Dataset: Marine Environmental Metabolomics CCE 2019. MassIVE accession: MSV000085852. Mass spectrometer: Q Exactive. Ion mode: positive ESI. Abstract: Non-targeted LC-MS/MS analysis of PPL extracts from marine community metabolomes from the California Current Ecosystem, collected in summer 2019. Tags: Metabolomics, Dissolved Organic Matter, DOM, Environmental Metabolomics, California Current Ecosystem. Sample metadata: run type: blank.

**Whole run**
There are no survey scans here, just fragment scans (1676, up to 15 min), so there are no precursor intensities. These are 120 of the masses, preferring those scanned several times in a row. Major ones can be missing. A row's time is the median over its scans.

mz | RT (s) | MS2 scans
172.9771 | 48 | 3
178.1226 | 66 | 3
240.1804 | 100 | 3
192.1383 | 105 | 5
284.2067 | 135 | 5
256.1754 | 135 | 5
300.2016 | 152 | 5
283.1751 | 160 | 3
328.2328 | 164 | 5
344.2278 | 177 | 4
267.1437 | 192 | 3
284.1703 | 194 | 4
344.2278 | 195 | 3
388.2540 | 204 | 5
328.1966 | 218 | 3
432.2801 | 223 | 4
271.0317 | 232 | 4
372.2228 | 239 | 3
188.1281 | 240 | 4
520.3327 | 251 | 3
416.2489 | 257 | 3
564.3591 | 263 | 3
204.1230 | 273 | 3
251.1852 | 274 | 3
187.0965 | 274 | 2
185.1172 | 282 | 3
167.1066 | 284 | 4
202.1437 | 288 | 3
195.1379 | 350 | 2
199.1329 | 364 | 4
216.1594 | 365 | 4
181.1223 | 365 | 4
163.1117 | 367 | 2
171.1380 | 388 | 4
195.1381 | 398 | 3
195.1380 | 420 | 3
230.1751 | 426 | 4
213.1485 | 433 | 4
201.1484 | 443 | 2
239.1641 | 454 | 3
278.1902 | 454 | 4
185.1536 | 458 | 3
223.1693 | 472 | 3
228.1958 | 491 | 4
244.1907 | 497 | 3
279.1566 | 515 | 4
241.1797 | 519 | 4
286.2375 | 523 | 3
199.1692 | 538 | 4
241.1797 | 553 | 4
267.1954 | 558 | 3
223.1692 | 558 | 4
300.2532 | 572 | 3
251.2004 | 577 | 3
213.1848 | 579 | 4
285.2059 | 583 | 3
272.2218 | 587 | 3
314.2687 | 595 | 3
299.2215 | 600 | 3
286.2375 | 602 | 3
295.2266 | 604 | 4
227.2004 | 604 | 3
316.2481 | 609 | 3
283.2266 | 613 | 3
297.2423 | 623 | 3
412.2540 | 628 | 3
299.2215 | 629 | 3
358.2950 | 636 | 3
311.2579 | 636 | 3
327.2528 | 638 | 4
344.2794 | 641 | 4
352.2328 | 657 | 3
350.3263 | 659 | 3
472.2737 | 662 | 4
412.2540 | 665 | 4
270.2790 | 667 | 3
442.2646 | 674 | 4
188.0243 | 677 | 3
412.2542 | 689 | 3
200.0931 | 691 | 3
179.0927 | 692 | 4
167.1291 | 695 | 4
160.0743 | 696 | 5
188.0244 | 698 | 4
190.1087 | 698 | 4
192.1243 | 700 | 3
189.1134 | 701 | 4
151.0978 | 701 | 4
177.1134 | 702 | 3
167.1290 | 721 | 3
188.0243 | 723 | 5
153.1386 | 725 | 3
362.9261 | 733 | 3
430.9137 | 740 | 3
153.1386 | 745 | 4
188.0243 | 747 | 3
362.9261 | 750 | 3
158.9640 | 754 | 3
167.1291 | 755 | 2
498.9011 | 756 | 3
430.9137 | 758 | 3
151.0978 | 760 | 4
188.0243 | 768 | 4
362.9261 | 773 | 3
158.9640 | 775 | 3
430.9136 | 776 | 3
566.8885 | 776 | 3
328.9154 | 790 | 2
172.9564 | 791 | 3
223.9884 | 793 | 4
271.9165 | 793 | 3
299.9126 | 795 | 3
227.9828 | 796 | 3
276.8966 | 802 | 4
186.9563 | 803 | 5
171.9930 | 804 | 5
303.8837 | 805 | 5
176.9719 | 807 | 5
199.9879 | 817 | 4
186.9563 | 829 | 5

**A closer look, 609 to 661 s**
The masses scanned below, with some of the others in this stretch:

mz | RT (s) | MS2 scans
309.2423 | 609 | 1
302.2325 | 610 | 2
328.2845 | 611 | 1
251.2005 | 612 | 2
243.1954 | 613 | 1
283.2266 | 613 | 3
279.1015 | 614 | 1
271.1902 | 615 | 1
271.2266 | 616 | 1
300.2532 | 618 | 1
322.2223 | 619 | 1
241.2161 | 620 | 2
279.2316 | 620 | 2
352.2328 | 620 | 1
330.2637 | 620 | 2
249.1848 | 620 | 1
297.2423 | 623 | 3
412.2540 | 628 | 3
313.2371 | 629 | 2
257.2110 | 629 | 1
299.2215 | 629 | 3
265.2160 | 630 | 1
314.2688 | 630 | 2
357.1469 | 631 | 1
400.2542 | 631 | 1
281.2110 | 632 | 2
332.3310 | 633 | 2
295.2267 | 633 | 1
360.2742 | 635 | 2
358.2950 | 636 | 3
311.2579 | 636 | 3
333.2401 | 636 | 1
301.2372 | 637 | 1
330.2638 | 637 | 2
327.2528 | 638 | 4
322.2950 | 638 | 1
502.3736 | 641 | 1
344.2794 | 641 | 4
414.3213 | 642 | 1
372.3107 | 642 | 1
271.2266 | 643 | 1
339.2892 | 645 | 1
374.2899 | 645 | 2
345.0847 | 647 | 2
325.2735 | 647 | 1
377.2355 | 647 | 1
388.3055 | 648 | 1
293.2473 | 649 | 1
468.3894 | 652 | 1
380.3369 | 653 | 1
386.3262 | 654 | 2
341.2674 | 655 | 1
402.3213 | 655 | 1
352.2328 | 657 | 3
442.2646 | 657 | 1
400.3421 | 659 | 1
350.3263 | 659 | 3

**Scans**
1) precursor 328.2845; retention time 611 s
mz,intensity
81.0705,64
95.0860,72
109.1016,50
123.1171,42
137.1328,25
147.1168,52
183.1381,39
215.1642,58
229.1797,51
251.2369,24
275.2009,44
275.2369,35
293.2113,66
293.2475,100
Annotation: Ion formula C19H38NO3+; adduct and structure open. Estimated probability 0.98.
Fragment ions:
81.0705 = C6H9+
95.0860 = C7H11+
109.1016 = C8H13+
123.1171 = C9H15+
137.1328 = C10H17+ loss of C9H21NO3
147.1168 = C11H15+
183.1381 = C11H19O2+ loss of C8H19NO
215.1642 = C12H23O3+ loss of C7H15N
229.1797 = C13H25O3+ loss of C6H13N
251.2369 = C17H31O+ loss of C2H7NO2
275.2369 = C19H31O+ loss of 2 H2O + NH3
293.2475 = C19H33O2+ loss of H2O + NH3

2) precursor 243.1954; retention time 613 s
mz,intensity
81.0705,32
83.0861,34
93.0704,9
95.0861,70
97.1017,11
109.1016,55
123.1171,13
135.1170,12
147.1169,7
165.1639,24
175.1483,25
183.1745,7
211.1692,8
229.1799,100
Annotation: Ion formula C14H27O3+; adduct and structure open. Estimated probability 1.00.
Fragment ions:
81.0705 = C6H9+ loss of C8H18O3
83.0861 = C6H11+ loss of C8H16O3
93.0704 = C7H9+
95.0861 = C7H11+ loss of C7H16O3
97.1017 = C7H13+ loss of C7H14O3
109.1016 = C8H13+ loss of C6H14O3
123.1171 = C9H15+ loss of C5H12O3
147.1169 = C11H15+
165.1639 = C12H21+ loss of C2H6O3
175.1483 = C13H19+
183.1745 = C12H23O+ loss of C2H4O2
211.1692 = C13H23O2+ loss of CH4O
229.1799 = C13H25O3+ loss of CH2

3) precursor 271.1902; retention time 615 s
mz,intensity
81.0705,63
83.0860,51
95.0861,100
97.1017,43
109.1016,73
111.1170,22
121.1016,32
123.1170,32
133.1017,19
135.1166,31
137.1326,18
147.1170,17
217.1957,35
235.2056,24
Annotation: Ion formula C15H27O4+; adduct and structure open. Estimated probability 1.00.
Fragment ions:
81.0705 = C6H9+ loss of C9H18O4
83.0860 = C6H11+ loss of C9H16O4
95.0861 = C7H11+ loss of C8H16O4
97.1017 = C7H13+ loss of C8H14O4
109.1016 = C8H13+ loss of C7H14O4
111.1170 = C8H15+ loss of C7H12O4
121.1016 = C9H13+ loss of C6H14O4
123.1170 = C9H15+ loss of C6H12O4
133.1017 = C10H13+
135.1166 = C10H15+ loss of C5H12O4
137.1326 = C10H17+ loss of C5H10O4
147.1170 = C11H15+

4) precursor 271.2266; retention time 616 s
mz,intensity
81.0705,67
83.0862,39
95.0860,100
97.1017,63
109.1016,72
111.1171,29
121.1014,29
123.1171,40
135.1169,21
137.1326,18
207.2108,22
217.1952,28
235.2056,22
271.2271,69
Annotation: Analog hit: 12-Hydroxy lauric acid | O=C(O)CCCCCCCCCCCO | [M+H]+ | delta +54.0470 | +C4H6. Ion C16H31O3+, neutral C16H30O3. The formula is firmer than the structure.
Fragment ions:
81.0705 = C6H9+ loss of C10H22O3
83.0862 = C6H11+ loss of C10H20O3
95.0860 = C7H11+ loss of C9H20O3
97.1017 = C7H13+ loss of C9H18O3
109.1016 = C8H13+ loss of C8H18O3
111.1171 = C8H15+ loss of C8H16O3
121.1014 = C9H13+
123.1171 = C9H15+ loss of C7H16O3
135.1169 = C10H15+
137.1326 = C10H17+ loss of C6H14O3
217.1952 = C16H25+ loss of 3 H2O
235.2056 = C16H27O+ loss of 2 H2O
271.2271 = precursor

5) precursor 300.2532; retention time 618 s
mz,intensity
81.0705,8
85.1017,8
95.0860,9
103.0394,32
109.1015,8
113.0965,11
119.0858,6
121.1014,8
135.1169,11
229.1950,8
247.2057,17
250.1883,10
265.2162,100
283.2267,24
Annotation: Ion C17H34NO3+, likely [M+NH4]+ of C17H30O3; structure open. Estimated probability 0.95.
Fragment ions:
81.0705 = C6H9+
85.1017 = C6H13+
95.0860 = C7H11+
103.0394 = C4H7O3+ loss of C13H27N
109.1015 = C8H13+ loss of C9H21NO3
113.0965 = C7H13O+ loss of C10H21NO2
119.0858 = C9H11+
121.1014 = C9H13+
135.1169 = C10H15+
229.1950 = C17H25+
247.2057 = C17H27O+ loss of 2 H2O + NH3
265.2162 = C17H29O2+ loss of H2O + NH3

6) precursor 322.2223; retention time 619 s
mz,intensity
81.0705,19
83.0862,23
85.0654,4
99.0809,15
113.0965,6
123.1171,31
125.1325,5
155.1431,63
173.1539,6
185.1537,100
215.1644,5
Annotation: Ion C15H32NO6+, likely [M+NH4]+ of C15H28O6; structure open. Estimated probability 0.98.
Fragment ions:
81.0705 = C6H9+
83.0862 = C6H11+
85.0654 = C5H9O+
99.0809 = C6H11O+
113.0965 = C7H13O+
123.1171 = C9H15+
125.1325 = C9H17+ loss of C6H15NO6
155.1431 = C10H19O+ loss of C5H13NO5
173.1539 = C10H21O2+ loss of C5H11NO4
185.1537 = C11H21O2+ loss of C4H11NO4
215.1644 = C12H23O3+ loss of C3H9NO3
Possible structures for C15H28O6 [M+NH4]+ (probability):
9-(acetyloxymethoxy)nonoxymethyl acetate, CC(=O)OCOCCCCCCCCCOCOC(C)=O, p=16%
not listed, p=84%

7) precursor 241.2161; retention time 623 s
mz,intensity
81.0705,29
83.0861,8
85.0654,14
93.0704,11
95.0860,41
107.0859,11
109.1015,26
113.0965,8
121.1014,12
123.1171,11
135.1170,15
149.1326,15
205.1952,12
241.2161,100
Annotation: Ion formula C15H29O2+; adduct and structure open. Estimated probability 1.00.
Fragment ions:
81.0705 = C6H9+ loss of C9H20O2
83.0861 = C6H11+ loss of C9H18O2
85.0654 = C5H9O+ loss of C10H20O
93.0704 = C7H9+
95.0860 = C7H11+ loss of C8H18O2
107.0859 = C8H11+
109.1015 = C8H13+ loss of C7H16O2
113.0965 = C7H13O+ loss of C8H16O
121.1014 = C9H13+
123.1171 = C9H15+ loss of C6H14O2
205.1952 = C15H25+ loss of 2 H2O
241.2161 = precursor

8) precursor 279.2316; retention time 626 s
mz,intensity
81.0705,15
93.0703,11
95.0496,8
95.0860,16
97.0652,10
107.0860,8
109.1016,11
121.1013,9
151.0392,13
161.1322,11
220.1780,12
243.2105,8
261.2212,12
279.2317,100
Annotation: Ion formula C18H31O2+; adduct and structure open. Estimated probability 1.00.
Fragment ions:
81.0705 = C6H9+ loss of C12H22O2
93.0703 = C7H9+ loss of C11H22O2
95.0496 = C6H7O+ loss of C12H24O
95.0860 = C7H11+ loss of C11H20O2
97.0652 = C6H9O+ loss of C12H22O
107.0860 = C8H11+ loss of C10H20O2
109.1016 = C8H13+ loss of C10H18O2
121.1013 = C9H13+ loss of C9H18O2
161.1322 = C12H17+ loss of C6H14O2
243.2105 = C18H27+ loss of 2 H2O
261.2212 = C18H29O+ loss of H2O
279.2317 = precursor

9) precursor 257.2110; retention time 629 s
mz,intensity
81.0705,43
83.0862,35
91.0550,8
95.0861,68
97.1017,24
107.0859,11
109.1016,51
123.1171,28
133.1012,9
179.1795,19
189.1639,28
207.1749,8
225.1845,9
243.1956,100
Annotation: Ion formula C15H29O3+; adduct and structure open. Estimated probability 1.00.
Fragment ions:
81.0705 = C6H9+ loss of C9H20O3
83.0862 = C6H11+ loss of C9H18O3
91.0550 = C7H7+
95.0861 = C7H11+ loss of C8H18O3
97.1017 = C7H13+ loss of C8H16O3
107.0859 = C8H11+
109.1016 = C8H13+ loss of C7H16O3
123.1171 = C9H15+ loss of C6H14O3
133.1012 = C10H13+
179.1795 = C13H23+ loss of C2H6O3
189.1639 = C14H21+
207.1749 = C14H23O+
243.1956 = C14H27O3+ loss of CH2

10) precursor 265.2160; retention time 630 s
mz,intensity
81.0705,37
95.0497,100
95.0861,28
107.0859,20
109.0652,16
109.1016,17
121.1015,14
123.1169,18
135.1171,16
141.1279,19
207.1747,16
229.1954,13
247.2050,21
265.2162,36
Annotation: Ion formula C17H29O2+; adduct and structure open. Estimated probability 0.99.
Fragment ions:
81.0705 = C6H9+ loss of C11H20O2
95.0497 = C6H7O+ loss of C11H22O
95.0861 = C7H11+ loss of C10H18O2
107.0859 = C8H11+ loss of C9H18O2
109.0652 = C7H9O+ loss of C10H20O
109.1016 = C8H13+ loss of C9H16O2
121.1015 = C9H13+ loss of C8H16O2
123.1169 = C9H15+ loss of C8H14O2
135.1171 = C10H15+ loss of C7H14O2
141.1279 = C9H17O+ loss of C8H12O
207.1747 = C14H23O+ loss of C3H6O
229.1954 = C17H25+ loss of 2 H2O
265.2162 = precursor

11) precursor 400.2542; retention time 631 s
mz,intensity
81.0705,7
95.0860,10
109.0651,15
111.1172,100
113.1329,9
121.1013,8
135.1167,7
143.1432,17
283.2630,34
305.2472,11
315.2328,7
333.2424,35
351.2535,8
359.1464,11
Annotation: Ion formula C17H38NO9+; adduct and structure open. This ion alone may not settle the call. Estimated probability 0.92.
Fragment ions:
81.0705 = C6H9+
95.0860 = C7H11+
109.0651 = C7H9O+
111.1172 = C8H15+
113.1329 = C8H17+
121.1013 = C9H13+
135.1167 = C10H15+
143.1432 = C9H19O+

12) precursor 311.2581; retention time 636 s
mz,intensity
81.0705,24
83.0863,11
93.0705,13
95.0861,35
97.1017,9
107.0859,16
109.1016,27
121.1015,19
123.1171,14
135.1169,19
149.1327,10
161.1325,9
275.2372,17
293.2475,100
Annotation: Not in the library, but it fragments like FA 20:2 offset by +1.9793 = +O -CH2. Ion C19H35O3+, neutral C19H34O3. The link is tentative.
Fragment ions:
81.0705 = C6H9+
83.0863 = C6H11+
93.0705 = C7H9+
95.0861 = C7H11+
97.1017 = C7H13+
107.0859 = C8H11+
109.1016 = C8H13+
121.1015 = C9H13+ loss of C10H22O3
123.1171 = C9H15+ loss of C10H20O3
135.1169 = C10H15+ loss of C9H20O3
149.1327 = C11H17+ loss of C8H18O3
161.1325 = C12H17+
275.2372 = C19H31O+ loss of 2 H2O
293.2475 = C19H33O2+ loss of H2O

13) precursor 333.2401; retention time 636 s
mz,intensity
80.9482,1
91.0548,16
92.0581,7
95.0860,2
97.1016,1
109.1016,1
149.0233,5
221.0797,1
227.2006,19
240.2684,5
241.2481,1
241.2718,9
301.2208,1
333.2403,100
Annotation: Ion formula C19H34NaO3+; adduct and structure open. This ion alone may not settle the call. Estimated probability 0.95.
Fragment ions:
91.0548 = C7H7+
95.0860 = C7H11+
97.1016 = C7H13+
109.1016 = C8H13+
227.2006 = C14H27O2+ loss of C5H7NaO
333.2403 = precursor

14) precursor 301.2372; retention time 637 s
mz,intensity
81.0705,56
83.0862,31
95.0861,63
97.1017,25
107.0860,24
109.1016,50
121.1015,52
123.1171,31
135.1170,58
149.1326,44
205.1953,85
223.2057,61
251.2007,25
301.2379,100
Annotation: Ion C17H33O4+, likely [M+H]+ of C17H32O4; structure open. Estimated probability 0.92.
Fragment ions:
81.0705 = C6H9+
83.0862 = C6H11+
95.0861 = C7H11+
97.1017 = C7H13+
107.0860 = C8H11+
109.1016 = C8H13+ loss of C9H20O4
121.1015 = C9H13+
123.1171 = C9H15+ loss of C8H18O4
135.1170 = C10H15+
149.1326 = C11H17+
205.1953 = C15H25+
223.2057 = C15H27O+ loss of C2H6O3
251.2007 = C16H27O2+
301.2379 = precursor

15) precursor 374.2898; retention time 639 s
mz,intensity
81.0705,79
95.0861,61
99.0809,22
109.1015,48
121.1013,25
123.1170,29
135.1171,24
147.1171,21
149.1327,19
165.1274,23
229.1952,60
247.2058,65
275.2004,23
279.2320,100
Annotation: Ion C20H40NO5+, likely [M+NH4]+ of C20H36O5; structure open. Estimated probability 0.97.
Fragment ions:
81.0705 = C6H9+
95.0861 = C7H11+
99.0809 = C6H11O+
109.1015 = C8H13+
121.1013 = C9H13+
123.1170 = C9H15+
135.1171 = C10H15+
147.1171 = C11H15+
149.1327 = C11H17+
165.1274 = C11H17O+
229.1952 = C17H25+
247.2058 = C17H27O+
279.2320 = C18H31O2+

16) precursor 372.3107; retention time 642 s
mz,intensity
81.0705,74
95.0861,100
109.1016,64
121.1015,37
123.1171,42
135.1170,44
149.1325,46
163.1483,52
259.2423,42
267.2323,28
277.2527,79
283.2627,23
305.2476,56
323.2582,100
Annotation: Ion C21H42NO4+, likely [M+NH4]+ of C21H38O4; structure open. Estimated probability 0.98.
Fragment ions:
81.0705 = C6H9+
95.0861 = C7H11+
109.1016 = C8H13+
121.1015 = C9H13+
123.1171 = C9H15+
135.1170 = C10H15+
149.1325 = C11H17+
163.1483 = C12H19+
259.2423 = C19H31+
267.2323 = C17H31O2+ loss of C4H11NO2
277.2527 = C19H33O+
305.2476 = C20H33O2+
323.2582 = C20H35O3+

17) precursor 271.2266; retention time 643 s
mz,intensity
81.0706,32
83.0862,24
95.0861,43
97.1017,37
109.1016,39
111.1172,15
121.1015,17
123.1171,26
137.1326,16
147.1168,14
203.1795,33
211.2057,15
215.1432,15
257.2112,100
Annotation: Ion formula C16H31O3+; adduct and structure open. Estimated probability 1.00. Class: Fatty Acyls.
Fragment ions:
81.0706 = C6H9+ loss of C10H22O3
83.0862 = C6H11+ loss of C10H20O3
95.0861 = C7H11+ loss of C9H20O3
97.1017 = C7H13+ loss of C9H18O3
109.1016 = C8H13+ loss of C8H18O3
111.1172 = C8H15+ loss of C8H16O3
121.1015 = C9H13+
123.1171 = C9H15+ loss of C7H16O3
137.1326 = C10H17+ loss of C6H14O3
147.1168 = C11H15+
203.1795 = C15H23+
211.2057 = C14H27O+ loss of C2H4O2
257.2112 = C15H29O3+ loss of CH2

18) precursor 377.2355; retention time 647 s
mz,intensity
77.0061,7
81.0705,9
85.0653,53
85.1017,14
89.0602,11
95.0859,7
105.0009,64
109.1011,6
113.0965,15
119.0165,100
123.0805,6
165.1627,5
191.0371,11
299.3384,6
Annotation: Ion C19H37O5S+, likely [M+H]+ of C19H36O5S; structure open. Estimated probability 0.87. Class: Carboxylic acids and derivatives.
Fragment ions:
77.0061 = C2H5OS+
81.0705 = C6H9+
85.0653 = C5H9O+
85.1017 = C6H13+
95.0859 = C7H11+
105.0009 = C3H5O2S+
109.1011 = C8H13+
113.0965 = C7H13O+
119.0165 = C4H7O2S+
123.0805 = C8H11O+
191.0371 = C7H11O4S+ loss of C12H26O

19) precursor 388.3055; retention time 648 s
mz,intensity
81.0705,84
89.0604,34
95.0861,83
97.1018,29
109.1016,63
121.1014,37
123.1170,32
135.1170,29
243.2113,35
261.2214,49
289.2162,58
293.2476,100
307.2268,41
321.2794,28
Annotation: Ion C21H42NO5+, likely [M+NH4]+ of C21H38O5; structure open. Estimated probability 0.97.
Fragment ions:
81.0705 = C6H9+
95.0861 = C7H11+
97.1018 = C7H13+
109.1016 = C8H13+
121.1014 = C9H13+
123.1170 = C9H15+
135.1170 = C10H15+
243.2113 = C18H27+
261.2214 = C18H29O+
289.2162 = C19H29O2+
293.2476 = C19H33O2+
307.2268 = C19H31O3+

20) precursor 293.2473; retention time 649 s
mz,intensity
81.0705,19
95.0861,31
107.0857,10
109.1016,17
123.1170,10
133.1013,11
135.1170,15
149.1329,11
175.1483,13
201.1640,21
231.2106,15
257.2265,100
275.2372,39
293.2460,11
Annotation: Ion formula C19H33O2+; adduct and structure open. Estimated probability 1.00.
Fragment ions:
81.0705 = C6H9+
95.0861 = C7H11+ loss of C12H22O2
107.0857 = C8H11+ loss of C11H22O2
109.1016 = C8H13+ loss of C11H20O2
123.1170 = C9H15+ loss of C10H18O2
133.1013 = C10H13+ loss of C9H20O2
135.1170 = C10H15+ loss of C9H18O2
149.1329 = C11H17+ loss of C8H16O2
175.1483 = C13H19+ loss of C6H14O2
231.2106 = C17H27+ loss of C2H6O2
257.2265 = C19H29+ loss of 2 H2O
275.2372 = C19H31O+ loss of H2O
293.2460 = precursor

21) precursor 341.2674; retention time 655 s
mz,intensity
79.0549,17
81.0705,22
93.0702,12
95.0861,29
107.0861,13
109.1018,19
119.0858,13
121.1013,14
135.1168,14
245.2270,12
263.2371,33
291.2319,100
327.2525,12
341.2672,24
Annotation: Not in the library, but it fragments like Nephromopsic acid (CCCCCCCCCCCCCC1OC(=O)C(C)C1C(=O)O) offset by +14.0157 = +CH2. That gives C20H36O4 ([M+H]+). The formula is firmer than the structure.
Fragment ions:
79.0549 = C6H7+
81.0705 = C6H9+
93.0702 = C7H9+
95.0861 = C7H11+
107.0861 = C8H11+
109.1018 = C8H13+
119.0858 = C9H11+
121.1013 = C9H13+
135.1168 = C10H15+
245.2270 = C18H29+
263.2371 = C18H31O+ loss of C2H6O3
291.2319 = C19H31O2+
341.2672 = precursor

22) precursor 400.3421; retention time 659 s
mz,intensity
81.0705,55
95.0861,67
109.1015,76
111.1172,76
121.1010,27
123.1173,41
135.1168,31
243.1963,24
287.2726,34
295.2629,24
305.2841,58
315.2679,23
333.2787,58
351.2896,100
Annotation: Ion C23H46NO4+, likely [M+NH4]+ of C23H42O4; structure open. Estimated probability 0.98.
Fragment ions:
81.0705 = C6H9+
95.0861 = C7H11+
109.1015 = C8H13+
111.1172 = C8H15+
121.1010 = C9H13+
123.1173 = C9H15+
135.1168 = C10H15+
243.1963 = C14H27O3+ loss of C9H19NO
305.2841 = C21H37O+
351.2896 = C22H39O3+

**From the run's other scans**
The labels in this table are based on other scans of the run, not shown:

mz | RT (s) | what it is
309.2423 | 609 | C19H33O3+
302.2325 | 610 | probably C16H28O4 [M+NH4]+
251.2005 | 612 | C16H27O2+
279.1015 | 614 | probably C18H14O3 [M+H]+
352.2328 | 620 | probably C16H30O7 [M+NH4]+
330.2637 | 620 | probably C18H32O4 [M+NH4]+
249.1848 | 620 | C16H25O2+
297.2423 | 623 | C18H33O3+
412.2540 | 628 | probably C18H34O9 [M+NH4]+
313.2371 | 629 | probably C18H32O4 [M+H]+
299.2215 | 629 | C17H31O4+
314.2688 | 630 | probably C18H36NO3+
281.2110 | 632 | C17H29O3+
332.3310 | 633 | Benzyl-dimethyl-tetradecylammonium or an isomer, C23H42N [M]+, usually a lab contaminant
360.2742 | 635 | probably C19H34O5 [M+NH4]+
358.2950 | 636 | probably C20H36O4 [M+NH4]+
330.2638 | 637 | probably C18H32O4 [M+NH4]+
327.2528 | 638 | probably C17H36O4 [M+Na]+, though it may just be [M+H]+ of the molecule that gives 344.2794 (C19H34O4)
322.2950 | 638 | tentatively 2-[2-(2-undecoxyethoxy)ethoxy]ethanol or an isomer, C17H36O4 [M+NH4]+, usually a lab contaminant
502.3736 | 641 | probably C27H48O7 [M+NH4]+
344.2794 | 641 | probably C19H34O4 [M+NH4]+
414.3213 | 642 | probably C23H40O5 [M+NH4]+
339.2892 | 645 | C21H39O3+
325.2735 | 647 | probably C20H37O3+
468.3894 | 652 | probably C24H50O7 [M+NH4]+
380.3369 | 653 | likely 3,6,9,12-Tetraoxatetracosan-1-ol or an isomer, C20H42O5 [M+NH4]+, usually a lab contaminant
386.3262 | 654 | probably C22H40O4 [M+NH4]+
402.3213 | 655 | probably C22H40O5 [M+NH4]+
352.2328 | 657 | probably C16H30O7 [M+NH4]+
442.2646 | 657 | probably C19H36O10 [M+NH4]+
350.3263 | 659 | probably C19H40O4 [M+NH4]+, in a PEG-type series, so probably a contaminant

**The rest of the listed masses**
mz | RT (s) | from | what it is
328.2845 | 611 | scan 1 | C19H38NO3+
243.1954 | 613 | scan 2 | C14H27O3+
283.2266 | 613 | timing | probably [M+H]+ of the molecule that gives 300.2532 (C17H30O3)
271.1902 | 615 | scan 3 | C15H27O4+
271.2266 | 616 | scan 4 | probably C16H30O3 [M+H]+
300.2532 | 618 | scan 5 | probably C17H30O3 [M+NH4]+
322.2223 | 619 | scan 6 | probably C15H28O6 [M+NH4]+
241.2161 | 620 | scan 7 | C15H29O2+
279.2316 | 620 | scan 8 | C18H31O2+
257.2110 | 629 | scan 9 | C15H29O3+
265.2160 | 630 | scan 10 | C17H29O2+
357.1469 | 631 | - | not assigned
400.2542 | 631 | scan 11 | probably C17H38NO9+
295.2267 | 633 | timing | probably [M+H-H2O]+ of the molecule that gives 313.2371 (C18H32O4)
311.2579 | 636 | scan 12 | C19H35O3+
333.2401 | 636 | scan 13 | probably C19H34NaO3+
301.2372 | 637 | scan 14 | probably C17H32O4 [M+H]+
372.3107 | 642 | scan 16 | probably C21H38O4 [M+NH4]+
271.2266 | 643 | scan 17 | C16H31O3+
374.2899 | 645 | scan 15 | probably C20H36O5 [M+NH4]+
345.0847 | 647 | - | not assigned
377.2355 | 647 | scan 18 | probably C19H36O5S [M+H]+
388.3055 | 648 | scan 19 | probably C21H38O5 [M+NH4]+
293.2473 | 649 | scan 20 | C19H33O2+
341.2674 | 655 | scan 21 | probably C20H36O4 [M+H]+
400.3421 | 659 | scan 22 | probably C23H42O4 [M+NH4]+

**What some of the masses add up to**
- At 618 s, 2 masses probably come from one molecule, C17H30O3: 300.2532 [M+NH4]+ and 283.2266 [M+H]+.
- At 629 s, 2 masses probably come from one molecule, C18H32O4: 313.2371 [M+H]+ and 295.2267 [M+H-H2O]+.